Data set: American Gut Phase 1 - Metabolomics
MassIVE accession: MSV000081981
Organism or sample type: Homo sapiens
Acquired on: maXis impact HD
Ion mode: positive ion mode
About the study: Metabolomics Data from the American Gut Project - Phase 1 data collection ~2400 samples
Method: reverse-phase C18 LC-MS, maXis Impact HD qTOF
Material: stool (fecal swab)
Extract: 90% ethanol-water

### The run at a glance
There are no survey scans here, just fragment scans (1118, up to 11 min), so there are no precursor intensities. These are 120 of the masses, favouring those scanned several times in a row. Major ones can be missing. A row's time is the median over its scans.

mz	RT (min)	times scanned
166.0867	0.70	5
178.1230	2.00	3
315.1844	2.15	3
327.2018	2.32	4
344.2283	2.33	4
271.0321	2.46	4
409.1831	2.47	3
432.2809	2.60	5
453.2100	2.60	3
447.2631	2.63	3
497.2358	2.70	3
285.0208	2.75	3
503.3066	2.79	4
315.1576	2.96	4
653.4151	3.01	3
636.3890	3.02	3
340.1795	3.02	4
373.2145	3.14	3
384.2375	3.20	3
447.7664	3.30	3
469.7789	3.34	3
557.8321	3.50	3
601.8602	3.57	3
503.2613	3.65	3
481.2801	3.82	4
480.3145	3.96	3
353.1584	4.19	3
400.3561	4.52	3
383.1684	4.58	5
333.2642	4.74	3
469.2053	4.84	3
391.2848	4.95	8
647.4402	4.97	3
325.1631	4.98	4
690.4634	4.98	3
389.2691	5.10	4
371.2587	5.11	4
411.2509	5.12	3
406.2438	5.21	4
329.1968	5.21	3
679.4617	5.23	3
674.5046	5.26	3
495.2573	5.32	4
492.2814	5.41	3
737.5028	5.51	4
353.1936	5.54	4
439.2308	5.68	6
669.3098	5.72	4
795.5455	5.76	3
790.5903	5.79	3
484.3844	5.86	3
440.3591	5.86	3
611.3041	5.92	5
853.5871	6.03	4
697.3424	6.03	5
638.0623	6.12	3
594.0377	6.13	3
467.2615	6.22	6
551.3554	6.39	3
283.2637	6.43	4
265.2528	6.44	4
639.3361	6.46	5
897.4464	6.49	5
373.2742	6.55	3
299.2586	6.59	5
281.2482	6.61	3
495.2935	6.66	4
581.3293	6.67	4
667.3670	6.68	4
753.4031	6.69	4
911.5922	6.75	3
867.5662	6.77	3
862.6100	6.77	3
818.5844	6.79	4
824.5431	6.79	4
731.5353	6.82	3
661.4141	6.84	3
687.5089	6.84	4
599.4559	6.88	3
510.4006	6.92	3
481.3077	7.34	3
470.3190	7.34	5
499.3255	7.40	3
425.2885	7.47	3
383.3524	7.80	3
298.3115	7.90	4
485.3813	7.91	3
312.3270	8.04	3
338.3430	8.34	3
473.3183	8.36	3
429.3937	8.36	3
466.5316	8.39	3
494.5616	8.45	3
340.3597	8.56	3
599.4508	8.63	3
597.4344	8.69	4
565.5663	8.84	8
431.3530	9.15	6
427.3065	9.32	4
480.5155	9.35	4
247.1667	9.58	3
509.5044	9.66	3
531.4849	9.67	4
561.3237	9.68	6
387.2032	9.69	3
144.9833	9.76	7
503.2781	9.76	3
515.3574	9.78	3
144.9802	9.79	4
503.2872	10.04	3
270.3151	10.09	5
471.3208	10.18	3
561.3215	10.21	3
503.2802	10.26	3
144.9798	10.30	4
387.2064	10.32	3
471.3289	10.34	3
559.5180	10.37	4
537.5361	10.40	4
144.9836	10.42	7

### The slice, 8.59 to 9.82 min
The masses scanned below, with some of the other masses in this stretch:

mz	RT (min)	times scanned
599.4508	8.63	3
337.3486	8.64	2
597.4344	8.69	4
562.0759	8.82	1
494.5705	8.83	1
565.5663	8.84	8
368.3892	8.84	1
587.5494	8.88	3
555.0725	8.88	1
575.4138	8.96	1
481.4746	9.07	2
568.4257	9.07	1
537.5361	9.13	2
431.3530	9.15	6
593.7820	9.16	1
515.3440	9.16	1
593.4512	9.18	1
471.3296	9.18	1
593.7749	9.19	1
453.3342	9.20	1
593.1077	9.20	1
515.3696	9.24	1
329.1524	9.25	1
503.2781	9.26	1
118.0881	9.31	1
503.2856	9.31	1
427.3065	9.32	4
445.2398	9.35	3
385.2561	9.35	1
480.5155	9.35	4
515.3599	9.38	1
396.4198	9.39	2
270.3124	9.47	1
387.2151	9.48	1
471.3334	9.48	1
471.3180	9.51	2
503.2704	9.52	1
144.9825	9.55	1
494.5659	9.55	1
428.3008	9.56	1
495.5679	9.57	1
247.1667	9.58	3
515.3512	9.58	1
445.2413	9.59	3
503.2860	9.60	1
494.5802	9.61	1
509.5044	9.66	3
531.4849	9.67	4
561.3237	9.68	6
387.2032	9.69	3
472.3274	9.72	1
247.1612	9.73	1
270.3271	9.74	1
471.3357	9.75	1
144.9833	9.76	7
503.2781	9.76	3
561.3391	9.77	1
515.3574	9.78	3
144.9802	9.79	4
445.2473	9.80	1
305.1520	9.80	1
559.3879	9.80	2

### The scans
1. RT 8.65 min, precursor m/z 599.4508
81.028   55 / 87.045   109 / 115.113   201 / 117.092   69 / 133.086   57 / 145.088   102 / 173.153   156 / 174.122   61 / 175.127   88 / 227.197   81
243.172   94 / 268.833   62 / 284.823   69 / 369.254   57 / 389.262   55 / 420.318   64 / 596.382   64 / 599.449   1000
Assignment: Best ion formula, uncertain: C32H64NaO8+. Another ion of the same compound would help confirm this.

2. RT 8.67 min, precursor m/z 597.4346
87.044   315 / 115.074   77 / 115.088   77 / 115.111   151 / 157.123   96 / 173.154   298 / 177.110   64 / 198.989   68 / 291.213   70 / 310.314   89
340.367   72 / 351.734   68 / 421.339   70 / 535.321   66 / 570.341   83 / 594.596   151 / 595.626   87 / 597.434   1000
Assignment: Best ion formula, uncertain: C32H62NaO8+. Another ion of the same compound would help confirm this.

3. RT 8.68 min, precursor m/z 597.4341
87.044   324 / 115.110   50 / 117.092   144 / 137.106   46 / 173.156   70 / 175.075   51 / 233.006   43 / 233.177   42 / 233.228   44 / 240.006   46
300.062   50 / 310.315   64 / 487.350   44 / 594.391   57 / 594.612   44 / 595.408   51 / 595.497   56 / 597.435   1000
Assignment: Best ion formula, uncertain: C32H62NaO8+. Another ion of the same compound would help confirm this.

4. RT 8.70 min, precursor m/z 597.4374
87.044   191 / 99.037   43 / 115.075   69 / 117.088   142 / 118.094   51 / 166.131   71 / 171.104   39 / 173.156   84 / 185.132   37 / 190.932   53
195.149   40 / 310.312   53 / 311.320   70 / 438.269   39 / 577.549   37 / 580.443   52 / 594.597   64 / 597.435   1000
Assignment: Best ion formula, uncertain: C32H62NaO8+. Another ion of the same compound would help confirm this.

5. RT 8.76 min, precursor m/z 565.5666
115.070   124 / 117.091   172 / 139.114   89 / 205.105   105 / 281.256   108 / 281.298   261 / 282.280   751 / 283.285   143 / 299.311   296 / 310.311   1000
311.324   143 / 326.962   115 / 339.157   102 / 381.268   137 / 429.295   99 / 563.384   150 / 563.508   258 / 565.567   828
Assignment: Likely formula C36H72N2O2 ([M+H]+, ion C36H73N2O2+).

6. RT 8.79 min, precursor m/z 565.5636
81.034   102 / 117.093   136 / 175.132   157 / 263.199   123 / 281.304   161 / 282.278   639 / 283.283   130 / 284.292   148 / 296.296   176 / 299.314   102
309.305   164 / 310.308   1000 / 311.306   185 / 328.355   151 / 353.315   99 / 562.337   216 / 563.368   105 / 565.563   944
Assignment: Tentatively N-[2-(hexadecanoylamino)ethyl]octadecanamide, CCCCCCCCCCCCCCCCCC(=O)NCCNC(=O)CCCCCCCCCCCCCCC or a related isomer (C36H72N2O2, [M+H]+). This scan alone may not settle the call. Confidence 0.66.
Fragment ions: 565.563 C36H73N2O2+ precursor | 353.315 C21H41N2O2+ | 328.355 C21H46NO+ | 311.306 C19H39N2O+ | 310.308 C20H40NO+ | 296.296 C19H38NO+ | 282.278 C18H36NO+ | 263.199 C17H27O2+ | 81.034 C5H5O+

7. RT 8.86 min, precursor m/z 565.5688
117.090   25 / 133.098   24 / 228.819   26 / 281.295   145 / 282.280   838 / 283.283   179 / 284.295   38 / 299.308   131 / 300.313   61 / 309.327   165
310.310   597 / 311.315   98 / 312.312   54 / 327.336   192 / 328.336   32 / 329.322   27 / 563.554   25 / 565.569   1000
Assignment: Likely N-[2-(hexadecanoylamino)ethyl]octadecanamide, CCCCCCCCCCCCCCCCCC(=O)NCCNC(=O)CCCCCCCCCCCCCCC or a close isomer (C36H72N2O2, [M+H]+). Confidence 0.72.
Fragment ions: 565.569 C36H73N2O2+ precursor | 327.336 C20H43N2O+ | 310.310 C20H40NO+ | 309.327 C20H41N2+ | 284.295 C18H38NO+ | 282.280 C18H36NO+ | 281.295 C18H37N2+

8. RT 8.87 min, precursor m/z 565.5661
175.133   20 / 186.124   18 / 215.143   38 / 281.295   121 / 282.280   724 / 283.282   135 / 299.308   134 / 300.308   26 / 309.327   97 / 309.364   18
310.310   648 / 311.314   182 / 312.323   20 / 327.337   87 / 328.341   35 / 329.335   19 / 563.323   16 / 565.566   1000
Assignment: Likely N-[2-(hexadecanoylamino)ethyl]octadecanamide, CCCCCCCCCCCCCCCCCC(=O)NCCNC(=O)CCCCCCCCCCCCCCC or a close isomer (C36H72N2O2, [M+H]+). Confidence 0.72. Likely class: Fatty Acyls.
Fragment ions: 565.566 C36H73N2O2+ precursor | 327.337 C20H43N2O+ | 310.310 C20H40NO+ | 309.327 C20H41N2+ | 282.280 C18H36NO+ | 281.295 C18H37N2+

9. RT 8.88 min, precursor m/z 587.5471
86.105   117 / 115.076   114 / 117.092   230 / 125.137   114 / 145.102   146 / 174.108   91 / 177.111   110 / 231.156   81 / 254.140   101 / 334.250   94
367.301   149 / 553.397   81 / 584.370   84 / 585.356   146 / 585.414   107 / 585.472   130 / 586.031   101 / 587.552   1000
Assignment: Appears at about the same time as scan 7, and together they fit one molecule, C36H72N2O2, as [M+H]+ there and [M+Na]+ here. So this ion is probably C36H72N2NaO2+.

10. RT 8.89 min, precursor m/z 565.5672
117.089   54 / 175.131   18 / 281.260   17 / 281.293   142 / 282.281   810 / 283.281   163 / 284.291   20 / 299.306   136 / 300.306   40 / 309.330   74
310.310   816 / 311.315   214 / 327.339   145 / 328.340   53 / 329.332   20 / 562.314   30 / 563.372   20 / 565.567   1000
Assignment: Composition C36H73N2O2+; not identified further. This scan alone may not settle the call.

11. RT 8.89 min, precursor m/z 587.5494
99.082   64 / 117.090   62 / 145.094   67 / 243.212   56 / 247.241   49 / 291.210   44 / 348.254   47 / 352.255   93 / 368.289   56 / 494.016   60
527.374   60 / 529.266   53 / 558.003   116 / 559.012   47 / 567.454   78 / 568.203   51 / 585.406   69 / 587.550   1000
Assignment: Elutes with scan 7, and together they fit one molecule, C36H72N2O2, as [M+H]+ there and [M+Na]+ here. So this ion is probably C36H72N2NaO2+.

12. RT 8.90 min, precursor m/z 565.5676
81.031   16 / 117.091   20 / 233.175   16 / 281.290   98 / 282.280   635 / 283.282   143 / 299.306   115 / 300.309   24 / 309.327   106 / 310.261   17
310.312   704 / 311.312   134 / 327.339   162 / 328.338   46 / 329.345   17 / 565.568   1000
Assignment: Likely N-[2-(hexadecanoylamino)ethyl]octadecanamide, CCCCCCCCCCCCCCCCCC(=O)NCCNC(=O)CCCCCCCCCCCCCCC or a close isomer (C36H72N2O2, [M+H]+). Confidence 0.73.
Fragment ions: 565.568 C36H73N2O2+ precursor | 310.312 C20H40NO+ | 309.327 C20H41N2+ | 299.306 C18H39N2O+ | 282.280 C18H36NO+

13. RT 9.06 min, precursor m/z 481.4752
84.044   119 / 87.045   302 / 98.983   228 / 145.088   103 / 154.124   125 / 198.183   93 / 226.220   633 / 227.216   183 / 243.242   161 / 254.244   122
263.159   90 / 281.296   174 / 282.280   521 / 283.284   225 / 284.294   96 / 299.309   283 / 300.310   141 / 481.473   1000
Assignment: By mass alone: 87.045 C4H7O2+, 84.044 C4H6NO+. No confident formula. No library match.

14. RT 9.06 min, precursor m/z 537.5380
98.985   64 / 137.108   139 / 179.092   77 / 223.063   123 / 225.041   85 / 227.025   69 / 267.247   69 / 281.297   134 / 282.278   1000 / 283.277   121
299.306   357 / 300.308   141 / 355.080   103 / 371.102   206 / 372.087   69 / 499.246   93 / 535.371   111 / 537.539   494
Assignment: Best ion formula, uncertain: C34H69N2O2+. This scan alone may not settle the call. Confidence 0.80.
Candidates for C34H68N2O2 [M+H]+, with the chance of each: N-[2-(hexadecanoylamino)ethyl]hexadecanamide, CCCCCCCCCCCCCCCC(=O)NCCNC(=O)CCCCCCCCCCCCCCC 0.22 | 2-hexyl-N-[2-(2-hexyldecanoylamino)ethyl]decanamide, CCCCCCCCC(CCCCCC)C(=O)NCCNC(=O)C(CCCCCC)CCCCCCCC 0.06 | other 0.72
Fragment ions: 537.539 C34H69N2O2+ precursor | 299.306 C18H39N2O+ | 282.278 C18H36NO+ | 137.108 C8H13N2+

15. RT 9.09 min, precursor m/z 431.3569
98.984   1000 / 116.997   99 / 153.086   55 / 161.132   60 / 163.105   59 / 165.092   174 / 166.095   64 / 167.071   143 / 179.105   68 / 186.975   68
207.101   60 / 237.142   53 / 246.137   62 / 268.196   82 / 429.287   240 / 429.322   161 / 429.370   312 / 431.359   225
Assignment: By mass alone: 165.092 C10H13O2+, 161.132 C12H17+. No confident formula. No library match.

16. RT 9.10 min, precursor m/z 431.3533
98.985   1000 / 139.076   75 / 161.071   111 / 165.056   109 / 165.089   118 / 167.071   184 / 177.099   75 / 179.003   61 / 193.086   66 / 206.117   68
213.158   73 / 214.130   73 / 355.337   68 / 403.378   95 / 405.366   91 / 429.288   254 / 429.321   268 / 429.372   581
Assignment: Best ion formula, uncertain: C28H47O3+. This scan alone may not settle the call. Some main peaks are unassigned, so the spectrum may be mixed.

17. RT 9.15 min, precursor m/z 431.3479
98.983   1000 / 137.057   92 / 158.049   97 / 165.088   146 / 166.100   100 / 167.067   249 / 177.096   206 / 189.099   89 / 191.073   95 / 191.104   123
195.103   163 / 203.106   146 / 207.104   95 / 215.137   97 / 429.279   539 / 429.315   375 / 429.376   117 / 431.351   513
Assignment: No confident formula. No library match.

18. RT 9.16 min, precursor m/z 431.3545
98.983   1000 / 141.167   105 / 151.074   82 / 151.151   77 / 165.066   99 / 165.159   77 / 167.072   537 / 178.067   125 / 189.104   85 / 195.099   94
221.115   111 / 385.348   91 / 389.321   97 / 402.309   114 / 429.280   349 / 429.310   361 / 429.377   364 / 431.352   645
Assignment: Best ion formula, uncertain: C28H47O3+. This scan alone may not settle the call. Some main peaks are unassigned, so the spectrum may be mixed.

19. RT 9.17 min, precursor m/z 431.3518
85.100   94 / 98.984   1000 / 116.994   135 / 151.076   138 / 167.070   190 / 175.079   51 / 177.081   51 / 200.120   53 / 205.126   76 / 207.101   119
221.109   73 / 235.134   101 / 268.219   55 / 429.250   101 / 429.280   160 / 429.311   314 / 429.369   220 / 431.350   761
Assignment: Best ion formula, uncertain: C28H47O3+. Some main peaks are unassigned, so the spectrum may be mixed.

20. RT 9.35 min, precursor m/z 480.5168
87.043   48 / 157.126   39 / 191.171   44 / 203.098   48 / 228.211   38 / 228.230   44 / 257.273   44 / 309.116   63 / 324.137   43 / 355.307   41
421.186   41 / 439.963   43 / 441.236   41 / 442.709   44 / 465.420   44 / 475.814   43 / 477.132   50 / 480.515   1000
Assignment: Best ion formula, uncertain: C32H66NO+. This scan alone may not settle the call.

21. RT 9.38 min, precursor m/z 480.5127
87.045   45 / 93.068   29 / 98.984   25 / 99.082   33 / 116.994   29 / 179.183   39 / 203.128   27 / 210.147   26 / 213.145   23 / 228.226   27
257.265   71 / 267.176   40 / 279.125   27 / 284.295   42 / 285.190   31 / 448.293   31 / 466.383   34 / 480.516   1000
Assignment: Best ion formula, uncertain: C32H66NO+. This scan alone may not settle the call.

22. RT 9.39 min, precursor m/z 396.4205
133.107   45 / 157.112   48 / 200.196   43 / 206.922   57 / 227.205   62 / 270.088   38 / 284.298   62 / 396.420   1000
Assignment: Best ion formula, uncertain: C26H54NO+. This scan alone may not settle the call.

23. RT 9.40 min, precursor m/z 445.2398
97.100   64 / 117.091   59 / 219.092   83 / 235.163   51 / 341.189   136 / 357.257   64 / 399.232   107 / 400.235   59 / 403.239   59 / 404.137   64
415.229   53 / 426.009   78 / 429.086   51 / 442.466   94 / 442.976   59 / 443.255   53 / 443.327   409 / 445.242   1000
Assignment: Neutral losses: CH2O to 415.229, CH2O2 to 399.232. By mass alone: 117.091 C6H13O2+, 97.100 C7H13+. No confident formula. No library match.

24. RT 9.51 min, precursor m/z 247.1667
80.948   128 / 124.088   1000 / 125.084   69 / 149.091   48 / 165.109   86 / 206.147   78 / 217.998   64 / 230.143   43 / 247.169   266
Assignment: Best ion formula, uncertain: C12H19N6+. This scan alone may not settle the call. Confidence 0.90.
Fragment ions: 247.169 C12H19N6+ precursor | 124.088 C6H10N3+

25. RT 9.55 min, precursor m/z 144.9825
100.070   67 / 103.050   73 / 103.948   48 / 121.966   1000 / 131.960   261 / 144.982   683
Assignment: Best ion formula, uncertain: C5H2N2NaS+. This scan alone may not settle the call. Some main peaks are unassigned, so the spectrum may be mixed.

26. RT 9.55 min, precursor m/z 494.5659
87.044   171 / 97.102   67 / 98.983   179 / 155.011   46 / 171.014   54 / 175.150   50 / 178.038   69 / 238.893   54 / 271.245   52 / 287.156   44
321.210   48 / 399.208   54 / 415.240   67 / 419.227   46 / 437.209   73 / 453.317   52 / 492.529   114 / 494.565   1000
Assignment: Best ion formula, uncertain: C34H72N+. This scan alone may not settle the call.

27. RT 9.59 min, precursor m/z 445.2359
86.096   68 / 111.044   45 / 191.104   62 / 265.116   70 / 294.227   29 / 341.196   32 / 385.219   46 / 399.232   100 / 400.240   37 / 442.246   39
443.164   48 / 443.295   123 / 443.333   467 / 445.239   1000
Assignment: By mass alone: 111.044 C6H7O2+, 86.096 C5H12N+. No confident formula. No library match.

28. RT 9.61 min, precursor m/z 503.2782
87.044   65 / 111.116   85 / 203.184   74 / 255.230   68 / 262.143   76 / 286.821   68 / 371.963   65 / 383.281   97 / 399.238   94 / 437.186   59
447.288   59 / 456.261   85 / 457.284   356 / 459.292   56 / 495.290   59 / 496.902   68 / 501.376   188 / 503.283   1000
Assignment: By mass alone: 111.116 C8H15+, 87.044 C4H7O2+. No confident formula. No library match.

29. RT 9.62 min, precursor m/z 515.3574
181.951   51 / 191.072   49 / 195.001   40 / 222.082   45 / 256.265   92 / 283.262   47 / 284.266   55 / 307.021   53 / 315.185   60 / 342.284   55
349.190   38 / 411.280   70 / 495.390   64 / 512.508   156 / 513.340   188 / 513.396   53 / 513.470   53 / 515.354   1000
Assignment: Best ion formula, uncertain: C28H51O8+.

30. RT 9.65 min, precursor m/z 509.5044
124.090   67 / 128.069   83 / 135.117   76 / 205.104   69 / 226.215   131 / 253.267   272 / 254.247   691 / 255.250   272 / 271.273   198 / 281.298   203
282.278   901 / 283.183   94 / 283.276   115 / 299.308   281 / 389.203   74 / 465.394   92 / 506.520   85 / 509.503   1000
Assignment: Best ion formula, uncertain: C32H65N2O2+. This scan alone may not settle the call. Confidence 0.77.
Candidates for C32H64N2O2 [M+H]+, with the chance of each: N-[2-(tetradecanoylamino)ethyl]hexadecanamide, CCCCCCCCCCCCCCCC(=O)NCCNC(=O)CCCCCCCCCCCCC 0.11 | N-[4-(tetradecanoylamino)butyl]tetradecanamide, CCCCCCCCCCCCCC(=O)NCCCCNC(=O)CCCCCCCCCCCCC 0.03 | other 0.86
Fragment ions: 509.503 C32H65N2O2+ precursor | 282.278 C18H36NO+ | 271.273 C16H35N2O+ | 254.247 C16H32NO+ | 226.215 C14H28NO+ | 135.117 C10H15+

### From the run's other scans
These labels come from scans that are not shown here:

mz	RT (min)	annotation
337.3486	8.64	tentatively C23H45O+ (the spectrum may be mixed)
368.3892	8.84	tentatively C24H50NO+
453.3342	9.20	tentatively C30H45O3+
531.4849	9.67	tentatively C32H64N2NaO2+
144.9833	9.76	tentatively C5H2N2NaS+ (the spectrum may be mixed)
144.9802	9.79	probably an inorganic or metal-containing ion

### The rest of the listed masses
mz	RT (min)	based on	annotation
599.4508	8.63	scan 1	tentatively C32H64NaO8+
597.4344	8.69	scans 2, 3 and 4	tentatively C32H62NaO8+
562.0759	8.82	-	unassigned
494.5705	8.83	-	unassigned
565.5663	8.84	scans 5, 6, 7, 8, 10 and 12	likely N-[2-(hexadecanoylamino)ethyl]octadecanamide or an isomer, C36H72N2O2 [M+H]+, usually a lab contaminant
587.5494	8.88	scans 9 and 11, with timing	probably [M+Na]+ of the molecule that gives 565.5663 (likely N-[2-(hexadecanoylamino)ethyl]octadecanamide or an isomer), usually a lab contaminant
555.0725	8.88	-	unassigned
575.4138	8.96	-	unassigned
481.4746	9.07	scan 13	unassigned
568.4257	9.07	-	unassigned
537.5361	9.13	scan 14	tentatively C34H69N2O2+
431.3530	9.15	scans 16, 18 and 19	tentatively C28H47O3+ (the spectrum may be mixed)
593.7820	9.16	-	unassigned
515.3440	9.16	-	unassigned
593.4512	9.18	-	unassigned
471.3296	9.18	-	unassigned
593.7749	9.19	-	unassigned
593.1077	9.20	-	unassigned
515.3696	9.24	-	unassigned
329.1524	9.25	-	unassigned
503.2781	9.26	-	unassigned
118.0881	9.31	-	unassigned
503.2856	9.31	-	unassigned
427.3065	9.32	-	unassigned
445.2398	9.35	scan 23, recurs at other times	unassigned (perhaps background, or a peak's tail)
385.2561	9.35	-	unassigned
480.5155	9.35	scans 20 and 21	tentatively C32H66NO+
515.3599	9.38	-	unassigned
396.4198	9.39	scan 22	tentatively C26H54NO+
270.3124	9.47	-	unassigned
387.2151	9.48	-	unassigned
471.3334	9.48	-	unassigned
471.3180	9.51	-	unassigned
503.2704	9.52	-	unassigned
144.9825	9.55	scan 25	tentatively C5H2N2NaS+ (the spectrum may be mixed)
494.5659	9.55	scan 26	tentatively C34H72N+
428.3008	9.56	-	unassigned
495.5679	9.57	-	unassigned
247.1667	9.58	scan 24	tentatively C12H19N6+
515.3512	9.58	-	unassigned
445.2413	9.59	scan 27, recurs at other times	unassigned (perhaps background, or a peak's tail)
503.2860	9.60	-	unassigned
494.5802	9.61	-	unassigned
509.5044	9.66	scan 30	tentatively C32H65N2O2+
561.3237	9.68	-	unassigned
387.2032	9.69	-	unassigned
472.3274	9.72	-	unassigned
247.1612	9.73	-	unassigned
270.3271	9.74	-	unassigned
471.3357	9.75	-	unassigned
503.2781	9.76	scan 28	unassigned
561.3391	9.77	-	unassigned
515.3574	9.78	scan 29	tentatively C28H51O8+
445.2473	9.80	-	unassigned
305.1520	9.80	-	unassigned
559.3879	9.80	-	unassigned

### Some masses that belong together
- At 8.84 min, 2 masses probably come from one molecule, likely N-[2-(hexadecanoylamino)ethyl]octadecanamide or an isomer (C36H72N2O2), usually a lab contaminant: 565.5663 [M+H]+ and 587.5494 [M+Na]+.